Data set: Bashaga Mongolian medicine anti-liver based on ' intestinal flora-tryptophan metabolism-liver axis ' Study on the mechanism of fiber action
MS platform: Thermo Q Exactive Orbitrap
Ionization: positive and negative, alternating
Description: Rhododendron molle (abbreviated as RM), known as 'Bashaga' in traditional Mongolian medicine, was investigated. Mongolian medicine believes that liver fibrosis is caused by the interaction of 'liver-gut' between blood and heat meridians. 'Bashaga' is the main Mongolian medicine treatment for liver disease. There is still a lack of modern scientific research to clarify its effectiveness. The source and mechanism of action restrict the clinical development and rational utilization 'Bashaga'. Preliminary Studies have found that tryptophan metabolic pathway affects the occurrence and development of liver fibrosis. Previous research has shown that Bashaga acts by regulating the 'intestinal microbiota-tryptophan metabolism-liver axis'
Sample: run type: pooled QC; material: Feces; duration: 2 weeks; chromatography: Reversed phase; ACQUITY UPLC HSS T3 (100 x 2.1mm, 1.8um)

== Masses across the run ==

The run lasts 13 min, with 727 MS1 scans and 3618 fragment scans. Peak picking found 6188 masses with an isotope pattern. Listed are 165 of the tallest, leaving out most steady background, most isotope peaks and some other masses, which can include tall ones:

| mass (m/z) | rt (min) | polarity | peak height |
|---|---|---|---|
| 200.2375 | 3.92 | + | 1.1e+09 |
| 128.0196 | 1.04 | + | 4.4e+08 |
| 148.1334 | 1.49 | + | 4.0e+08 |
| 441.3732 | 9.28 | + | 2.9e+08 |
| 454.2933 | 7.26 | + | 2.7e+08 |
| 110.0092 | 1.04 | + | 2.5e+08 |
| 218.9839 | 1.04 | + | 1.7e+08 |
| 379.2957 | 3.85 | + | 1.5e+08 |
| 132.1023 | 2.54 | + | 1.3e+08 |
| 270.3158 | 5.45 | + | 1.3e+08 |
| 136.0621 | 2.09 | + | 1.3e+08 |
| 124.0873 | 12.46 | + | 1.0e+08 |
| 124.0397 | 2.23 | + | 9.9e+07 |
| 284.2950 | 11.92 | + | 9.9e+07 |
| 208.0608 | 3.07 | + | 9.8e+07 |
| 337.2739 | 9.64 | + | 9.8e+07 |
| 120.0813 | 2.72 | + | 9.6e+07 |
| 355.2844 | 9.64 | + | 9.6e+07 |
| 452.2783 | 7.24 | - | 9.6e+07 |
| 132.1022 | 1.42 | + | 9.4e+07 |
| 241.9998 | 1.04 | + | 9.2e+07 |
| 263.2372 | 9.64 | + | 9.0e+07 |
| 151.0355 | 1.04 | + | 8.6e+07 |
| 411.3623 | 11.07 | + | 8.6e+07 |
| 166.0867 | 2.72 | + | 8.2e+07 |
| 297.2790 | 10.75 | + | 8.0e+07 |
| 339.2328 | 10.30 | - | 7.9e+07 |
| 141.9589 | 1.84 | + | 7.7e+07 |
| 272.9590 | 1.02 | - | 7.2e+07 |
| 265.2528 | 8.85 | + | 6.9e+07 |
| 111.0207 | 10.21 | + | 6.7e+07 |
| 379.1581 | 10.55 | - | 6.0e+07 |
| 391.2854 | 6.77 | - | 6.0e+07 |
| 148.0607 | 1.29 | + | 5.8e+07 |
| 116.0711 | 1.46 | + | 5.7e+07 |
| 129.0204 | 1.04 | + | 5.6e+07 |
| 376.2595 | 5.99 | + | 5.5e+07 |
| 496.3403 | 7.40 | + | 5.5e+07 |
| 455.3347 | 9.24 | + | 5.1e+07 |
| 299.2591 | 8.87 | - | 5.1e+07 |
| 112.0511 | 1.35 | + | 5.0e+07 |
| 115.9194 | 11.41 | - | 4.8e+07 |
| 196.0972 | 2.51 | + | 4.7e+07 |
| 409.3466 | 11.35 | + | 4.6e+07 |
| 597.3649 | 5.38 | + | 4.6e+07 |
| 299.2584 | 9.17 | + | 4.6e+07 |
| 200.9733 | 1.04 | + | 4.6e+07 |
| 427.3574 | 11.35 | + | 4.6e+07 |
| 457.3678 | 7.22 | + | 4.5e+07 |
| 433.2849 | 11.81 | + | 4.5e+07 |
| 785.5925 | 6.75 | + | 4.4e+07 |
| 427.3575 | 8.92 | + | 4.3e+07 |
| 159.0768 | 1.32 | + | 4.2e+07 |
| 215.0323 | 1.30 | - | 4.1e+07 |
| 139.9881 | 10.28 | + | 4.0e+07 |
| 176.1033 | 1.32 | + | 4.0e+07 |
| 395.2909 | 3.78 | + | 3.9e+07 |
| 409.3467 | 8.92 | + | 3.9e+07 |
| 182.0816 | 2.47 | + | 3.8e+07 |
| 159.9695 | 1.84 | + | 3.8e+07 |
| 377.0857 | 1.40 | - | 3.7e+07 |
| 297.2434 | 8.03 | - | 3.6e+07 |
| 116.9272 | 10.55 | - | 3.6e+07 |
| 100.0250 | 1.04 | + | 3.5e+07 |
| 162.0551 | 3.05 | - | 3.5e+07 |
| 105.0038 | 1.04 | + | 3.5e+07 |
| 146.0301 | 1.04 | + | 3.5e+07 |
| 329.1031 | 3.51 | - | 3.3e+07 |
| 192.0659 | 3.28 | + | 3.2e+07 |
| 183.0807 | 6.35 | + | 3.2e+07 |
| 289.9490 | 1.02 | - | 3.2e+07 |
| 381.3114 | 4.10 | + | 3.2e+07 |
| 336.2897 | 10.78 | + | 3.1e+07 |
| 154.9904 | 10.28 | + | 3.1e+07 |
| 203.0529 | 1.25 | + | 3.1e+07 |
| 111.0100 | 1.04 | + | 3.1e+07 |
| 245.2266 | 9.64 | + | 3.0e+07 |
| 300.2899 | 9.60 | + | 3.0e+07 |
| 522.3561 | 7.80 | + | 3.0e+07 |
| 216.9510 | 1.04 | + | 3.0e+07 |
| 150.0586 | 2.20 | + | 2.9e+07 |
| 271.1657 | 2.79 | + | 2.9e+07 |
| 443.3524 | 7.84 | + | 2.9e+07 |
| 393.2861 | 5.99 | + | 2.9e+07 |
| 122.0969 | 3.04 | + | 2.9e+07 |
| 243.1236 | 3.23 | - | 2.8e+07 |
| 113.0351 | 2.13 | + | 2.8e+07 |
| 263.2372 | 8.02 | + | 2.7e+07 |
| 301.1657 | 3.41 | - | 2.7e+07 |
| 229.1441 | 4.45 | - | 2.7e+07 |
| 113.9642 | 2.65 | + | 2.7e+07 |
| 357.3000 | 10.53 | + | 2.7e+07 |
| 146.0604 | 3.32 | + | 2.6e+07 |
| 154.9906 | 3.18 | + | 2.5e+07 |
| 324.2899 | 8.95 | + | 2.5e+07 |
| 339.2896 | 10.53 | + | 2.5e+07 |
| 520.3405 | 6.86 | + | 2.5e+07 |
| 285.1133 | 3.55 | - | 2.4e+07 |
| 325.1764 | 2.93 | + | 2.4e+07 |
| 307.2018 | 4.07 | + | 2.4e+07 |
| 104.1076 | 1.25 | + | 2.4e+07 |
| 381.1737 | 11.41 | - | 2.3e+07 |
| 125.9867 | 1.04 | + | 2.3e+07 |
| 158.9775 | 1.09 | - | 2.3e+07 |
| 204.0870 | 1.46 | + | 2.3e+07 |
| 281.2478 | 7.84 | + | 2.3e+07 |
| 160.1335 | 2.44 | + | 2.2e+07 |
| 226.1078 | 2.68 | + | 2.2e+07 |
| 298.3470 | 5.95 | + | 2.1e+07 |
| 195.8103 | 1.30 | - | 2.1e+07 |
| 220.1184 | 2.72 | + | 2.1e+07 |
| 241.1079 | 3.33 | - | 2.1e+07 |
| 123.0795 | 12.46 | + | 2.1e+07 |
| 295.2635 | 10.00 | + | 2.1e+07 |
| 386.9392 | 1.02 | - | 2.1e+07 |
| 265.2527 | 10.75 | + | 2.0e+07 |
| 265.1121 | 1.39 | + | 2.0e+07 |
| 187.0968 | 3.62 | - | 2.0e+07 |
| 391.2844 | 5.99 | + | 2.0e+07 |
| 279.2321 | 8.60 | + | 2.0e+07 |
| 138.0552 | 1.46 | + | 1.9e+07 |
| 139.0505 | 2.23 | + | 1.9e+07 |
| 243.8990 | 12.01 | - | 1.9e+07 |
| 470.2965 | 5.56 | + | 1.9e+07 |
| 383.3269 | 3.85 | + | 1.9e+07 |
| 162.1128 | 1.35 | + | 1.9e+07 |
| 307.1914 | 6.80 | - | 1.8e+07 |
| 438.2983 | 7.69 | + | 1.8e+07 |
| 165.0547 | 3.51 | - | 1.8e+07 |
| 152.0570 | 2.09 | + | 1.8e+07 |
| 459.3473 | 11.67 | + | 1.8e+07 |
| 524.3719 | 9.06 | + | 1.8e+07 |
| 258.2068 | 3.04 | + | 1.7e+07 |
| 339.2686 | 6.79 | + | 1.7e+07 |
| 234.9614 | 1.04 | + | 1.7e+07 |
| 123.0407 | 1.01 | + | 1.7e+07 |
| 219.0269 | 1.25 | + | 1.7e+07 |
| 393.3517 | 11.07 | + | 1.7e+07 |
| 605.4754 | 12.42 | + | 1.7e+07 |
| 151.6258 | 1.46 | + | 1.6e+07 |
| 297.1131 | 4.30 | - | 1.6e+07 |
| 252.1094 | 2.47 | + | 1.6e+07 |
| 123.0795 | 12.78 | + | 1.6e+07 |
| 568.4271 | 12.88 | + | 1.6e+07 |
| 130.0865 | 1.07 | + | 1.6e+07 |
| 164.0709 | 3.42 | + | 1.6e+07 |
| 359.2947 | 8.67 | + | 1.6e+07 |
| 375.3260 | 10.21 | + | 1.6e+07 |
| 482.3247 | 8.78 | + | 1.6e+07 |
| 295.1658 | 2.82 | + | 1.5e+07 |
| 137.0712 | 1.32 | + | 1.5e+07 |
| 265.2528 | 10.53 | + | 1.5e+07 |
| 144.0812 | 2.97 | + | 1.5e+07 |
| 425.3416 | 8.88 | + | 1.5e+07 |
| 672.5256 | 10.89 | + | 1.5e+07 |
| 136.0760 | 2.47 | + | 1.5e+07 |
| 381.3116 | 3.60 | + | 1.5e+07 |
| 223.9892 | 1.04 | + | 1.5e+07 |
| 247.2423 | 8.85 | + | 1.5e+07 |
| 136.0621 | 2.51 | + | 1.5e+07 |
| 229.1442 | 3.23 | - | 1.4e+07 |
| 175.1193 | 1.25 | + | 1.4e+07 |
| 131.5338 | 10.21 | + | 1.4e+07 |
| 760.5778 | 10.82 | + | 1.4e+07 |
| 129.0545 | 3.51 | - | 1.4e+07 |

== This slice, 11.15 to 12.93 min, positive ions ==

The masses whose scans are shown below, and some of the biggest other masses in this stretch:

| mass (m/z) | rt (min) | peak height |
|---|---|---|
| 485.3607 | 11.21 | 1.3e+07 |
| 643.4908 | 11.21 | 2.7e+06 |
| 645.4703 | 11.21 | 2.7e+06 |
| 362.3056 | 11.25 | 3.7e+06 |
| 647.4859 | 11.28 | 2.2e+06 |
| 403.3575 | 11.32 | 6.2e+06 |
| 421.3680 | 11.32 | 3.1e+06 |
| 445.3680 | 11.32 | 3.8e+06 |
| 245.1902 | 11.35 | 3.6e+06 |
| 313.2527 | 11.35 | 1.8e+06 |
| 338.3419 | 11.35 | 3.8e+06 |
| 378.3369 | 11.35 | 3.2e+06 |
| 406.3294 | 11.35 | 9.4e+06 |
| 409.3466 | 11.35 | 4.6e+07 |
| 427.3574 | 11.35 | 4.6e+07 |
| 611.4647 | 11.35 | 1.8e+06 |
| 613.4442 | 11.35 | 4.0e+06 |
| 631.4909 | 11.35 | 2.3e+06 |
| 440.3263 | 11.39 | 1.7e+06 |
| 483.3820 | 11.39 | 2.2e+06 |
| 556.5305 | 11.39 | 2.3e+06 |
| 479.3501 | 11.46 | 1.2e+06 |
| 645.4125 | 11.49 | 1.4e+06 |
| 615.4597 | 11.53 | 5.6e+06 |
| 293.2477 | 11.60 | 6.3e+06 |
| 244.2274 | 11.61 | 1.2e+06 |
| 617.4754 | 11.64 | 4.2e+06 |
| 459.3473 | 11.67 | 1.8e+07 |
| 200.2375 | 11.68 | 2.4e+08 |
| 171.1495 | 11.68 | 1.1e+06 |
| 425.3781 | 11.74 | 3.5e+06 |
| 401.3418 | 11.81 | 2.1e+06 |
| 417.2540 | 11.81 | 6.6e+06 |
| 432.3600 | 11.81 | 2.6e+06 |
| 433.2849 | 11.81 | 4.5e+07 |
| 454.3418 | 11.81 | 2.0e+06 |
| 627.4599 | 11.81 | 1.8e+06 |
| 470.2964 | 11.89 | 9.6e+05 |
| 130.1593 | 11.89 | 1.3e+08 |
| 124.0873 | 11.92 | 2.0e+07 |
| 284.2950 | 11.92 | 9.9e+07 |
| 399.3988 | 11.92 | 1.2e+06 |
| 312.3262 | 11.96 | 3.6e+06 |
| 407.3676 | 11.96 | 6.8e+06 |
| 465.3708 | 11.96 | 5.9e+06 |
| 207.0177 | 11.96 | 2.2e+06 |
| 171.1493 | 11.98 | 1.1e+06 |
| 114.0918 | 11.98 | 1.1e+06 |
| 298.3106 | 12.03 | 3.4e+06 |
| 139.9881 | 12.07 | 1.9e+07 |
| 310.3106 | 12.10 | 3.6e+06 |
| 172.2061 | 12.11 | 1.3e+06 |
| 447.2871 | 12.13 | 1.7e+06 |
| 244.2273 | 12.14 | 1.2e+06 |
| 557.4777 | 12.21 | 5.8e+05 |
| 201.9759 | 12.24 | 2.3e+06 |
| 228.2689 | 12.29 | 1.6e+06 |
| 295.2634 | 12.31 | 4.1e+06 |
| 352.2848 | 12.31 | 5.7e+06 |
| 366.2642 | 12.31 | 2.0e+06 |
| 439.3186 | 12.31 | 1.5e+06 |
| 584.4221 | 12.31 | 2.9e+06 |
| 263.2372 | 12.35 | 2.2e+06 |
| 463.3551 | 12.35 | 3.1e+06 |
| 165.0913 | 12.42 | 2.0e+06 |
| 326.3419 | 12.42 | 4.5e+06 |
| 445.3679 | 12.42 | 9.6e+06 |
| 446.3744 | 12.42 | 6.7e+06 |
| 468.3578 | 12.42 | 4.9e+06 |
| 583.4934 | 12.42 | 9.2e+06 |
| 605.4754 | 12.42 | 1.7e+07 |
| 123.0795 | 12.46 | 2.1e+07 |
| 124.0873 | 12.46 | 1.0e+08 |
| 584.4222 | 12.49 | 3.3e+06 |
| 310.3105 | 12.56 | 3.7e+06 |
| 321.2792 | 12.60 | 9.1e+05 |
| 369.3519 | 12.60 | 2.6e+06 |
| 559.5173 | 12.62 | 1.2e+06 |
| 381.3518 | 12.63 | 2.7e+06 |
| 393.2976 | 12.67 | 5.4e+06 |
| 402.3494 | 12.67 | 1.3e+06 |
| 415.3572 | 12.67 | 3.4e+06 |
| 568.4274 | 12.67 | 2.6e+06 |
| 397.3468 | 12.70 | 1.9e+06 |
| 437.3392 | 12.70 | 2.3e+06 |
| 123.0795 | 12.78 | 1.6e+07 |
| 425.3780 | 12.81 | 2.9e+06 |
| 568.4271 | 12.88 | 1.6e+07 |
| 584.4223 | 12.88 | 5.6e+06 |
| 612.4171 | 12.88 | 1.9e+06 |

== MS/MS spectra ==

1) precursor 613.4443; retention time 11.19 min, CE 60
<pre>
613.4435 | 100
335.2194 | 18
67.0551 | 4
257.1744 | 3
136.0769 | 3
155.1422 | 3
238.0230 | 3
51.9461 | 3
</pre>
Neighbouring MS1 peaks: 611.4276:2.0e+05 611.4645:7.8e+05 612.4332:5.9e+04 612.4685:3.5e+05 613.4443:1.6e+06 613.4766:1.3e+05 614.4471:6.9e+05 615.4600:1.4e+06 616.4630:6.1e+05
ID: Low-mass fragments fit 136.0769 C8H10NO+, 67.0551 C5H7+. Possible markers: 136.0769 (tyrosine immonium). No formula scored well. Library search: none.

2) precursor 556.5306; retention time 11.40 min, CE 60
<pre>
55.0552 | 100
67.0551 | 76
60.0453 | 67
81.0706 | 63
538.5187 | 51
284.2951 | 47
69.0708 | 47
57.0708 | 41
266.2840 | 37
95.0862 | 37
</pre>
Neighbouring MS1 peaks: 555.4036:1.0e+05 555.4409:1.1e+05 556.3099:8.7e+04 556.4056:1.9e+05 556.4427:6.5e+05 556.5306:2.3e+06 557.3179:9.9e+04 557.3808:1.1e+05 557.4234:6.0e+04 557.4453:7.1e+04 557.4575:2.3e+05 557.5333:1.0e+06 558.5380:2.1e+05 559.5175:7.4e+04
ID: A weak lead: Cer 34:0;O3, C34H69NO4, [M+H]+.

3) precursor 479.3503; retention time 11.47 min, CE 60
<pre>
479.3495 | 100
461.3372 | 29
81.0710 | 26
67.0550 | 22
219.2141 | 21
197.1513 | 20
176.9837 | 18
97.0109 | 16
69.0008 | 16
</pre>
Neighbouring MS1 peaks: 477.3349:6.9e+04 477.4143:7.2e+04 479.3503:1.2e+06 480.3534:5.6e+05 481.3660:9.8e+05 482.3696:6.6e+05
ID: Best ion formula, uncertain: C30H48NaO3+. Another ion of the same compound would help confirm this.

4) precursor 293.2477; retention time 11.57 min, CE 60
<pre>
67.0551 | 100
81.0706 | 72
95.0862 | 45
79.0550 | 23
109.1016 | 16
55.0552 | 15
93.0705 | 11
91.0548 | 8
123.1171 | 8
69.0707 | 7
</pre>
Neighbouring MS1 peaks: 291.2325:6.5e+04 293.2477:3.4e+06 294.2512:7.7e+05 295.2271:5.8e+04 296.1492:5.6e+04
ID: Fragment formulas: 81.0706 C6H9+, 67.0551 C5H7+. A weak lead: FA 18:3 methyl ester, C19H32O2, [M+H]+.

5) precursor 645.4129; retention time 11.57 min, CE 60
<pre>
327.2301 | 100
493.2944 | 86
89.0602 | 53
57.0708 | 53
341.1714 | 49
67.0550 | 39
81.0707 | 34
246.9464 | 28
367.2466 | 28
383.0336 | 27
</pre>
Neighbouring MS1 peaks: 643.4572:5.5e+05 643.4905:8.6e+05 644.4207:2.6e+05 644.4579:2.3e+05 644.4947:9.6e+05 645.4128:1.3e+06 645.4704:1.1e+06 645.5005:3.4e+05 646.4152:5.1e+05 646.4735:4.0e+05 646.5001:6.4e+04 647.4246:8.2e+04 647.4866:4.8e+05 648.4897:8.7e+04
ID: Low-mass fragments fit 89.0602 C4H9O2+, 81.0707 C6H9+, 67.0550 C5H7+. Possible markers: 89.0602 (polyethylene glycol unit). No formula scored well. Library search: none. The spectrum may be mixed.

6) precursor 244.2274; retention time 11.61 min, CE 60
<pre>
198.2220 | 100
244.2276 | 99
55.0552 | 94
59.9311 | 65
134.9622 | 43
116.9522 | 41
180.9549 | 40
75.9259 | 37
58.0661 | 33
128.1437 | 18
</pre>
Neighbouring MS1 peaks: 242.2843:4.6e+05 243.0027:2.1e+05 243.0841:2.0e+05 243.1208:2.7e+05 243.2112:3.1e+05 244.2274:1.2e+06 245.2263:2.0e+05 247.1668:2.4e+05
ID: Precursor loses CH2O2 to 198.2220. Assigned ions: 198.2220 C13H28N+, 58.0661 C3H8N+, 55.0552 C4H7+. C14H30NO2+; most likely C14H29NO2 as [M+H]+. No structure assigned. Class: Carboxylic acids and derivatives.
Chance of each structure for C14H29NO2 [M+H]+:
- CCCCCCCNC(CCCCC)C(=O)O (in silico) 0.05
- CCCCCCNC(CCCCCC)C(=O)O (in silico) 0.05
- something else 0.90

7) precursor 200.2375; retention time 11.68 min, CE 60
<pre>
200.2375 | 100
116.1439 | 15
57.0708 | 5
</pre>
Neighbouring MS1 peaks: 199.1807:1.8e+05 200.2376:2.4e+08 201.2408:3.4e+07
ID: Composition C13H30N+; not identified further. Class: Organonitrogen compounds. This scan alone may not settle the call.

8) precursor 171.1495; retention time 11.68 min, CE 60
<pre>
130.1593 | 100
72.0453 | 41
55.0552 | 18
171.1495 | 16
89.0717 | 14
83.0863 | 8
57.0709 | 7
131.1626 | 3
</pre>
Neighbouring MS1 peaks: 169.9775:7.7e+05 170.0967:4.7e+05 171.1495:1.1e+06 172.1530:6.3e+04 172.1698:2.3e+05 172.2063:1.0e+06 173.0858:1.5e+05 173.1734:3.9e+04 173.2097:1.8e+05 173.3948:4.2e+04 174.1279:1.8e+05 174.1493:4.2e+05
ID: Peaks explained: 89.0717 C3H9N2O+, 83.0863 C6H11+, 72.0453 C3H6NO+, 55.0552 C4H7+. [M+H]+ of C9H18N2O; best candidate, uncertain: 3-Cyclohexyl-1,1-dimethylurea, CN(C)C(=O)NC1CCCCC1. Much of the strong signal is not assigned to this ion.

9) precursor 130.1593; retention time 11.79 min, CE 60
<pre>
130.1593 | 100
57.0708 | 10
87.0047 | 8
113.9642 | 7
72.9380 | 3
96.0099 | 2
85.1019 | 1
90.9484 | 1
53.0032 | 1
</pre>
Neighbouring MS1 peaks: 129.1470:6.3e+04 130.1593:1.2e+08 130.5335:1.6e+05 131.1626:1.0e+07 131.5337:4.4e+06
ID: Precursor loses C2H7N to 85.1019. Composition C8H20N+; not identified further. This scan alone may not settle the call.

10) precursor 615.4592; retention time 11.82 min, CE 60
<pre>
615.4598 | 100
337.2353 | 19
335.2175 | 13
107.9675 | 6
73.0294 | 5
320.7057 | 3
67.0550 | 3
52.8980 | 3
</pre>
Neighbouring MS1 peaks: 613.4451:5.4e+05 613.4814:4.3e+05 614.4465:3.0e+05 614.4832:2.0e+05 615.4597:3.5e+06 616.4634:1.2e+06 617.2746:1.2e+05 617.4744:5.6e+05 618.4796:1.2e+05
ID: Best ion formula, uncertain: C36H64NaO6+. This scan alone may not settle the call.

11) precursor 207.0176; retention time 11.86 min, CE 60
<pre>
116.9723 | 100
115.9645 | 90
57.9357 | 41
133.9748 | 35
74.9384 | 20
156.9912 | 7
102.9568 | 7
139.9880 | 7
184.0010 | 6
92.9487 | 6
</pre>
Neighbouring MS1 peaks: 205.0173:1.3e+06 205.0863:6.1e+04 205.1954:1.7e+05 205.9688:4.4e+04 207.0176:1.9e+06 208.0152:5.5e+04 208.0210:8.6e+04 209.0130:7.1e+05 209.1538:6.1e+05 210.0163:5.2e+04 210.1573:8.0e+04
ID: Likely inorganic or metal-containing ion.

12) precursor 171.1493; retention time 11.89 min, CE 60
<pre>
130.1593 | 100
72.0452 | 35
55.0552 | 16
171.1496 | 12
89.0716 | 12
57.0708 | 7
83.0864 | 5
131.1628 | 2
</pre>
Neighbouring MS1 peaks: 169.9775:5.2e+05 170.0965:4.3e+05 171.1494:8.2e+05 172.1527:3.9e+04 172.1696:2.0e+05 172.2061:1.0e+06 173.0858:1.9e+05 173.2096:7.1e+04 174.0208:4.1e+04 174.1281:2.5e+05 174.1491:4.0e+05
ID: [M+H]+ of C9H18N2O; best candidate, uncertain: 3-Cyclohexyl-1,1-dimethylurea, CN(C)C(=O)NC1CCCCC1. Much of the strong signal is not assigned to this ion.

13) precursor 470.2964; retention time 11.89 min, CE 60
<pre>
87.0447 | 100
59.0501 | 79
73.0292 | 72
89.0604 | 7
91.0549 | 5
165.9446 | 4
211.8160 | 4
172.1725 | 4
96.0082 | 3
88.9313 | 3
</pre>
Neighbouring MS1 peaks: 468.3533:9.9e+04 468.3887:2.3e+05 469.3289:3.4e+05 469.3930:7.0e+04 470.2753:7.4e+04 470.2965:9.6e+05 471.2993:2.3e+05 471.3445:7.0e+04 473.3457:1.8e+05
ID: Fragment formulas: 89.0604 C4H9O2+, 87.0447 C4H7O2+, 73.0292 C3H5O2+, 59.0501 C3H7O+. Best ion formula, uncertain: C21H44NO10+.

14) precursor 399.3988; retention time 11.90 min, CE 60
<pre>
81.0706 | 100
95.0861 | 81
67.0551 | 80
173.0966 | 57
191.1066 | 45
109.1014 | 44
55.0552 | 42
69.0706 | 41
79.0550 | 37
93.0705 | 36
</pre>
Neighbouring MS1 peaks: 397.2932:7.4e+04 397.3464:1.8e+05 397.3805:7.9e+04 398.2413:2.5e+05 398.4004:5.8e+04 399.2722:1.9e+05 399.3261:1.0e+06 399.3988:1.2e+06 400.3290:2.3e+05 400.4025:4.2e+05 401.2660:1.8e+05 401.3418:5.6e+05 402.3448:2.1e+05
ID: Best ion formula, uncertain: C29H51+. The spectrum may be mixed.

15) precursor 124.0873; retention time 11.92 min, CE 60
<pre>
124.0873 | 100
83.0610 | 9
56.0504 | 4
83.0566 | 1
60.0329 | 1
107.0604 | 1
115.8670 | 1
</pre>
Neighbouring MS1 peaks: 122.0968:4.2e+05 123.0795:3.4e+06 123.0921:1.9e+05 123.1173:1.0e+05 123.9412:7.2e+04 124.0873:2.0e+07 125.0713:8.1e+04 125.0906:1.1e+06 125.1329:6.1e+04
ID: Best ion formula, uncertain: C6H10N3+.

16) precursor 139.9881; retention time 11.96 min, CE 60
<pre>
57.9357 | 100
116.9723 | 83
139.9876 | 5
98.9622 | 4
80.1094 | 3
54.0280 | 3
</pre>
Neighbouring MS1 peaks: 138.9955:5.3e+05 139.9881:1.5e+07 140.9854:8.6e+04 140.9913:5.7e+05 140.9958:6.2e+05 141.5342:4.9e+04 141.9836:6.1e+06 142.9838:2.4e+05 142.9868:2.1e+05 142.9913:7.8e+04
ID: Likely inorganic or metal-containing ion.

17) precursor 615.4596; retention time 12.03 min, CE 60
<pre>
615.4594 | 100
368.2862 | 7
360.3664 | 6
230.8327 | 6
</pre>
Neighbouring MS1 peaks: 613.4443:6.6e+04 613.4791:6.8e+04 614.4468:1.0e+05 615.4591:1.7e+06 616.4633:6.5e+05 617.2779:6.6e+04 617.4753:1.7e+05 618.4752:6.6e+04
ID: Best ion formula, uncertain: C36H64NaO6+. This scan alone may not settle the call.

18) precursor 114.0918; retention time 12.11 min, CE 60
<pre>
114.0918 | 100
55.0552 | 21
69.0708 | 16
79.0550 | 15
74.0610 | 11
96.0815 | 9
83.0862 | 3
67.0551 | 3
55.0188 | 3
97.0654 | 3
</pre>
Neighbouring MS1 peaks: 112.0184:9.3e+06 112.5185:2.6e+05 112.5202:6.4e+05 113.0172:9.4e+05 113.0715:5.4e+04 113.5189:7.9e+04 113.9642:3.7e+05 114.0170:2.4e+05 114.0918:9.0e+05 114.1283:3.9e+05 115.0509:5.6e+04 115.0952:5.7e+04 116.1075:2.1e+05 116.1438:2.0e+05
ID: Precursor loses H2O to 96.0815, H2O + NH3 to 79.0550, CH3NO to 69.0708. Assigned ions: 79.0550 C6H7+, 69.0708 C5H9+, 55.0552 C4H7+. [M+H]+ of C6H11NO, probably Caprolactam, OC1=NCCCCC1. The spectrum may be mixed.
Chance of each structure for C6H11NO [M+H]+:
- Caprolactam, OC1=NCCCCC1 0.70
- Cyclohexanone oxime, ON=C1CCCCC1 0.07
- something else 0.23

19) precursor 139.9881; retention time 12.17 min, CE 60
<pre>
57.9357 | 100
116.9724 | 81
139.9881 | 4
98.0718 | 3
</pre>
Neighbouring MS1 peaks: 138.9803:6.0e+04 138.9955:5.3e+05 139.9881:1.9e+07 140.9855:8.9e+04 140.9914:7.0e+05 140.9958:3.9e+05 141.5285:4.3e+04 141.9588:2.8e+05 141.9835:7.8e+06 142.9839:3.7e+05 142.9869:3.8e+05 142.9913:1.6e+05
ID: Likely inorganic or metal-containing ion.

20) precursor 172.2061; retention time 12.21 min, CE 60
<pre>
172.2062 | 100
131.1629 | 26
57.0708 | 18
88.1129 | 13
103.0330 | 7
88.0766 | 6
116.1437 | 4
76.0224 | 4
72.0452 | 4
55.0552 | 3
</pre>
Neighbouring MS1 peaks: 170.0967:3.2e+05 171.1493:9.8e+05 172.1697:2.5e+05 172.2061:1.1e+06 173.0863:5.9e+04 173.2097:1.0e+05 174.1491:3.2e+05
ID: Precursor loses C4H8 to 116.1437. C11H26N+; most likely C11H25N as [M+H]+. No structure assigned.

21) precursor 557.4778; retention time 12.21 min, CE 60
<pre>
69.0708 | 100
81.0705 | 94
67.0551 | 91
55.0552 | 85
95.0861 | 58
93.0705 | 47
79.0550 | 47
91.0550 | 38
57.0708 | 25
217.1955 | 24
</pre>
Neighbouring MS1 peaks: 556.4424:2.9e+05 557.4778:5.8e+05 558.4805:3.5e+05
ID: Ranked ion formulas (unconfirmed): C33H65O6+ 0.84. The first would be C33H64O6 as [M+H]+. If C33H65O6+: fragment formulas: 81.0705 C6H9+, 69.0708 C5H9+, 67.0551 C5H7+. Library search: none.

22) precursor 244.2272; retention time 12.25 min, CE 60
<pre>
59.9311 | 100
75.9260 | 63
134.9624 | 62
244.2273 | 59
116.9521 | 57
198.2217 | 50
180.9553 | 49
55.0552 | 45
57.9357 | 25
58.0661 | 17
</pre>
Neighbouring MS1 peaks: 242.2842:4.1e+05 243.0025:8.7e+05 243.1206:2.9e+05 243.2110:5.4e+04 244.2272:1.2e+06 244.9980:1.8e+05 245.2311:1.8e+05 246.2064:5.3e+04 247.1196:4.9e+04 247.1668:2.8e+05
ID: Precursor loses CH2O2 to 198.2217. C14H30NO2+; most likely C14H29NO2 as [M+H]+. No structure assigned. Much of the strong signal is not assigned to this ion.

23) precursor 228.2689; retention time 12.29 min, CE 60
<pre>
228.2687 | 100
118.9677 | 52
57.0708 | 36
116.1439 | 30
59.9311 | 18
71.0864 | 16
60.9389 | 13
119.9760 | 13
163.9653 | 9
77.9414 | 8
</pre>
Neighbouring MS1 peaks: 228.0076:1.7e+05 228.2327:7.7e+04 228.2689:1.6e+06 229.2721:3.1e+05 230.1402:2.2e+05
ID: Assigned ions: 116.1439 C7H18N+, 71.0864 C5H11+, 57.0708 C4H9+. Best ion formula, uncertain: C15H34N+.

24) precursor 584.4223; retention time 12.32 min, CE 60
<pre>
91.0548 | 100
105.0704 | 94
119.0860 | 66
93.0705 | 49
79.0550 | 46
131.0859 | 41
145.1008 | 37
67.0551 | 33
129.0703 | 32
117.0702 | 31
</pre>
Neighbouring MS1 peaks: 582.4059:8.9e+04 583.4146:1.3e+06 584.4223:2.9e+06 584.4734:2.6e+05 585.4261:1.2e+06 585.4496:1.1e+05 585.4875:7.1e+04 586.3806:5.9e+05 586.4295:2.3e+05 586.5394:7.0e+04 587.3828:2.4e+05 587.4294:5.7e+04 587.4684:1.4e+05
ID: Low-mass fragments fit 119.0860 C9H11+, 105.0704 C8H9+, 93.0705 C7H9+, 91.0548 C7H7+, 79.0550 C6H7+. Possible markers: 91.0548 (benzyl or tropylium). No formula scored well. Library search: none.

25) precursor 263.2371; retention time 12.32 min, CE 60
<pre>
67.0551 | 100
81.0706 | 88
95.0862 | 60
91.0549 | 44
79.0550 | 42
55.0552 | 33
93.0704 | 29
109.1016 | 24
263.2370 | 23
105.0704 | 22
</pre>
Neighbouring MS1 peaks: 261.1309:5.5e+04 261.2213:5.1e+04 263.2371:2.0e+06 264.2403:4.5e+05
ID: Composition C18H31O+; not identified further. Class: Fatty Acyls.

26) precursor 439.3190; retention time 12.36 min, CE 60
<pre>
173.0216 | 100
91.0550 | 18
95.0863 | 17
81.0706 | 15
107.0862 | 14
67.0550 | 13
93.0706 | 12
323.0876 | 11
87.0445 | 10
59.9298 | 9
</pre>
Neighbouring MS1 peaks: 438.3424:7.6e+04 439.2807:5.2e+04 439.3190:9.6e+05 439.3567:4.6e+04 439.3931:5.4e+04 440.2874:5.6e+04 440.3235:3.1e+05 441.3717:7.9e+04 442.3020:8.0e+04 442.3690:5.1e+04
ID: Low-mass fragments fit 107.0862 C8H11+, 95.0863 C7H11+, 91.0550 C7H7+, 81.0706 C6H9+, 67.0550 C5H7+. Possible markers: 91.0550 (benzyl or tropylium). Ranked ion formulas (unconfirmed): C27H44NaO3+ 0.19. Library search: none.

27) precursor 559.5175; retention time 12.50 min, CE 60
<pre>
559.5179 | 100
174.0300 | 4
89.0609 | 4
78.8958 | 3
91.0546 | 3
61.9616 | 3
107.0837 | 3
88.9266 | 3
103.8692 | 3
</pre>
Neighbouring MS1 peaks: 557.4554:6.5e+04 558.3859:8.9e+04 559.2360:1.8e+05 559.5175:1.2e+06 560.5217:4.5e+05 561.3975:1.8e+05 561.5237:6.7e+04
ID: Composition C34H68N2NaO2+; not identified further. Another ion of the same compound would help confirm this.

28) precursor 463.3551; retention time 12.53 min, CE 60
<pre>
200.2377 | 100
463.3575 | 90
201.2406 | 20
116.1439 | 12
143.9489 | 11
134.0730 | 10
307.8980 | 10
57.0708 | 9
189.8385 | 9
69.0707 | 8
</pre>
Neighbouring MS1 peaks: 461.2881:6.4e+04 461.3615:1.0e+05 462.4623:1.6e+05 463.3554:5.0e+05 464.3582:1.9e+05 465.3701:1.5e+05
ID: Low-mass fragments fit 116.1439 C7H18N+, 69.0707 C5H9+. No formula scored well. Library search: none.

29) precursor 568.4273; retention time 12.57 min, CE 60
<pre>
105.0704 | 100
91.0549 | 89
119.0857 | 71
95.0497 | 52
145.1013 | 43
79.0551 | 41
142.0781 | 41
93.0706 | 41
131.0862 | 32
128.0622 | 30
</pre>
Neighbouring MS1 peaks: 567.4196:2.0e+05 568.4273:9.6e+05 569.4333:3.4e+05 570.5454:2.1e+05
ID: Low-mass fragments fit 119.0857 C9H11+, 105.0704 C8H9+, 95.0497 C6H7O+, 91.0549 C7H7+, 79.0551 C6H7+. Possible markers: 91.0549 (benzyl or tropylium). No formula scored well. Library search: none.

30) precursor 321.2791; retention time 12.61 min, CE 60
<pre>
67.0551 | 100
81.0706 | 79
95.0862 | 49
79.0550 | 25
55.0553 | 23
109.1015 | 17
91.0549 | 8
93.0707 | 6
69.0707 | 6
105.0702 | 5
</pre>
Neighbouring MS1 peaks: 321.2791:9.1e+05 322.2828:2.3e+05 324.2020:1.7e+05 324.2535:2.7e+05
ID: Peaks explained: 95.0862 C7H11+, 81.0706 C6H9+, 79.0550 C6H7+, 67.0551 C5H7+. A weak lead: FA 21:3, C21H36O2, [M+H]+.

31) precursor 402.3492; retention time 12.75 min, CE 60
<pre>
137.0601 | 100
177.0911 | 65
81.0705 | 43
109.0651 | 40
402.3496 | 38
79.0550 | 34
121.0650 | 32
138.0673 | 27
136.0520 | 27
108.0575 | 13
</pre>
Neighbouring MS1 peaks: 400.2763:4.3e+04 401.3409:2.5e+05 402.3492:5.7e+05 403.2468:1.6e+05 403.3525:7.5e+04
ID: Low-mass fragments fit 138.0673 C6H8N3O+, 121.0650 C8H9O+, 109.0651 C7H9O+, 81.0705 C6H9+, 79.0550 C6H7+. No formula scored well. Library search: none.

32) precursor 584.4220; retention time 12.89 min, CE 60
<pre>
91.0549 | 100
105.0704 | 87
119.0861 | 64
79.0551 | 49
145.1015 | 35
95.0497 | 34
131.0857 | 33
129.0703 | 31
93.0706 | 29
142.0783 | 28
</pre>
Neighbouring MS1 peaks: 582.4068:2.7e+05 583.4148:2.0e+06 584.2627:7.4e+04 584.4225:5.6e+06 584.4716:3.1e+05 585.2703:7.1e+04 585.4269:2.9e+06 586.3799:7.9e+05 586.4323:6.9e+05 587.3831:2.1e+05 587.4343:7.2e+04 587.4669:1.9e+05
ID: Low-mass fragments fit 145.1015 C11H13+, 119.0861 C9H11+, 105.0704 C8H9+, 91.0549 C7H7+, 79.0551 C6H7+. Possible markers: 91.0549 (benzyl or tropylium). Ranked ion formulas (unconfirmed): C38H54N3O2+ 0.28. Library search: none.

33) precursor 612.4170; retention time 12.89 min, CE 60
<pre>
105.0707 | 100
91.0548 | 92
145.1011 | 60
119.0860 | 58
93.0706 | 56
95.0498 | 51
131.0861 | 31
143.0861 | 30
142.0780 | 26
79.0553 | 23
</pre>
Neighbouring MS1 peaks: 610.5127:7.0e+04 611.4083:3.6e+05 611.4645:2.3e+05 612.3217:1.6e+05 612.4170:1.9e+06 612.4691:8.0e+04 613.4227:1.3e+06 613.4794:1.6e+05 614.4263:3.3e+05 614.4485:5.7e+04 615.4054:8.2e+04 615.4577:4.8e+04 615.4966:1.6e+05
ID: Low-mass fragments fit 119.0860 C9H11+, 105.0707 C8H9+, 95.0498 C6H7O+, 93.0706 C7H9+, 91.0548 C7H7+. Possible markers: 91.0548 (benzyl or tropylium). No formula scored well. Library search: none.

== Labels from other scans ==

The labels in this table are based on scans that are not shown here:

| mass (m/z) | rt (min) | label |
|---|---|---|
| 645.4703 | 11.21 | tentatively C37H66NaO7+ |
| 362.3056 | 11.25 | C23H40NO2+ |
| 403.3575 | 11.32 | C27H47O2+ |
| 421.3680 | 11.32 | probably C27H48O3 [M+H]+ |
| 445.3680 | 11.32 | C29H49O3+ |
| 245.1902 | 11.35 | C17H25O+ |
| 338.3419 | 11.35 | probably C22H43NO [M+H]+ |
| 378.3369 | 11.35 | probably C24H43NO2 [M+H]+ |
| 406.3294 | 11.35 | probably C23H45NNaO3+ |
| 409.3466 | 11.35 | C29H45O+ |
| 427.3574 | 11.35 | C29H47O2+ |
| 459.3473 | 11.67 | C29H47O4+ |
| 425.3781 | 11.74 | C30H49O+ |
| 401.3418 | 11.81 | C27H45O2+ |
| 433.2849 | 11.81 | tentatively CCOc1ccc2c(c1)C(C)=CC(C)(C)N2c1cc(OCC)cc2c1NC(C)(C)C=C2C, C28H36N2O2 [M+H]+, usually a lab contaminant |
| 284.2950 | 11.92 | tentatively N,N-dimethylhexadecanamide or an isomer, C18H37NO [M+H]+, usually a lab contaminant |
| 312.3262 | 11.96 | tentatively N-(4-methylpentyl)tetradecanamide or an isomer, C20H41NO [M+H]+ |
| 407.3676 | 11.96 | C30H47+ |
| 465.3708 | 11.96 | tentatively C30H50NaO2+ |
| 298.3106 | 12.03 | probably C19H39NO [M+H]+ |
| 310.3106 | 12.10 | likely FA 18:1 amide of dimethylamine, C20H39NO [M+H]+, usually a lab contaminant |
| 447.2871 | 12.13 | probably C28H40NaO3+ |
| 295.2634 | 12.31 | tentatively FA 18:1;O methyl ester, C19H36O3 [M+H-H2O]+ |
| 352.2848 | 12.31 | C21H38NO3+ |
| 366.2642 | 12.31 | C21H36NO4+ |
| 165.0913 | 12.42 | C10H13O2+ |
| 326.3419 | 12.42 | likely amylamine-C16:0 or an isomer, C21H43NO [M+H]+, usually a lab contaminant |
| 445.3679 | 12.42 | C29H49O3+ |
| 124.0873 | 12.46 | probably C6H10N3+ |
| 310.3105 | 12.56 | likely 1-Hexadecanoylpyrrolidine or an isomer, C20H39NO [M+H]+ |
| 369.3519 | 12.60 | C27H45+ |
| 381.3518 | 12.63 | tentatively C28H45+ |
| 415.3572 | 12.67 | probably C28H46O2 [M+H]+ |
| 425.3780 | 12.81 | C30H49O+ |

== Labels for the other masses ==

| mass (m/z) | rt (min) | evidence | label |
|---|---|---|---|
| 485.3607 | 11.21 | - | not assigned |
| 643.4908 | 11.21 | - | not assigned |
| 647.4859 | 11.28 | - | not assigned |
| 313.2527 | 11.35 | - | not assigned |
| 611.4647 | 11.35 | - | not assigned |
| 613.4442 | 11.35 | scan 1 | not assigned |
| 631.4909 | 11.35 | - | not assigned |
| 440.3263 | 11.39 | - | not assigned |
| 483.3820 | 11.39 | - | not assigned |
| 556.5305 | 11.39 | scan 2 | tentatively Cer 34:0;O3, C34H69NO4 [M+H]+ |
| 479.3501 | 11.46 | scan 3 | tentatively C30H48NaO3+ |
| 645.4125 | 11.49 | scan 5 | not assigned |
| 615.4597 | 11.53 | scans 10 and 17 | tentatively C36H64NaO6+ |
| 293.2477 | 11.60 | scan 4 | tentatively FA 18:3 methyl ester, C19H32O2 [M+H]+ |
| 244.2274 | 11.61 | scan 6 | probably C14H29NO2 [M+H]+ |
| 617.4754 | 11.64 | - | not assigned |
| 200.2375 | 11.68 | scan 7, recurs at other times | probably C13H30N+ (perhaps background, or a peak's tail) |
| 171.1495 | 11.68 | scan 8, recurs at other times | tentatively 3-Cyclohexyl-1,1-dimethylurea, C9H18N2O [M+H]+ (the spectrum may be mixed) (perhaps background, or a peak's tail) |
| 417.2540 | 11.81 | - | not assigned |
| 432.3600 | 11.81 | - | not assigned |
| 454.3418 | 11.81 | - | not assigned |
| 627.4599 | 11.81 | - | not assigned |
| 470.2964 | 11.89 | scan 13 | tentatively C21H44NO10+ |
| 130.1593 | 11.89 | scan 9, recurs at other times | probably C8H20N+ (perhaps background, or a peak's tail) |
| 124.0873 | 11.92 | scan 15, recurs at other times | tentatively C6H10N3+ (perhaps background, or a peak's tail) |
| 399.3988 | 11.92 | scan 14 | tentatively C29H51+ (the spectrum may be mixed) |
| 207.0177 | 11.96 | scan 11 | probably an inorganic or metal-containing ion |
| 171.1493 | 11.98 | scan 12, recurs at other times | tentatively 3-Cyclohexyl-1,1-dimethylurea, C9H18N2O [M+H]+ (the spectrum may be mixed) (perhaps background, or a peak's tail) |
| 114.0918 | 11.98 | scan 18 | likely Caprolactam, C6H11NO [M+H]+ (the spectrum may be mixed), usually a lab contaminant |
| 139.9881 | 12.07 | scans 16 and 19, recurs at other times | probably an inorganic or metal-containing ion (perhaps background, or a peak's tail) |
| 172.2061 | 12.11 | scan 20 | probably C11H25N [M+H]+ |
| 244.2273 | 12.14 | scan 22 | probably C14H29NO2 [M+H]+ (the spectrum may be mixed) |
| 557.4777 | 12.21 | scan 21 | not assigned |
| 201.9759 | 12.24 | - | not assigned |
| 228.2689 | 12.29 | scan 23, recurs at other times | tentatively C15H34N+ (perhaps background, or a peak's tail) |
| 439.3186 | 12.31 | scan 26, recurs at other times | not assigned (perhaps background, or a peak's tail) |
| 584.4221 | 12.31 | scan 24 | not assigned |
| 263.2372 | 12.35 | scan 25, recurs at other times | C18H31O+ (perhaps background, or a peak's tail) |
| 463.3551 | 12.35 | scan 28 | not assigned |
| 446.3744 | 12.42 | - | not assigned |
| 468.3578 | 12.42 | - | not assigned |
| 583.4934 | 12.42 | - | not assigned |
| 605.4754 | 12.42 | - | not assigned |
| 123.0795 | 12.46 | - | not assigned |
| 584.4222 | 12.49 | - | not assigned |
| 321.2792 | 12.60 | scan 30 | tentatively FA 21:3, C21H36O2 [M+H]+ |
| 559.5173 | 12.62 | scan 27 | probably C34H68N2NaO2+ |
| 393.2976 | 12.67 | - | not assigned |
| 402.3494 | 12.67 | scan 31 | not assigned |
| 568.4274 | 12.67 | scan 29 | not assigned |
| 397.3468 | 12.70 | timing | probably [M+H-H2O]+ of the molecule that gives 415.3572 (C28H46O2) |
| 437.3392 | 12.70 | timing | probably [M+Na]+ of the molecule that gives 415.3572 (C28H46O2) |
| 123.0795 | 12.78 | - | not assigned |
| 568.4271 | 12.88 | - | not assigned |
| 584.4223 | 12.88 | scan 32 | not assigned |
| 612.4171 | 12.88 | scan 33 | not assigned |

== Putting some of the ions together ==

- At 12.67 min, 3 masses probably come from one molecule, C28H46O2: 415.3572 [M+H]+, 437.3392 [M+Na]+ and 397.3468 [M+H-H2O]+.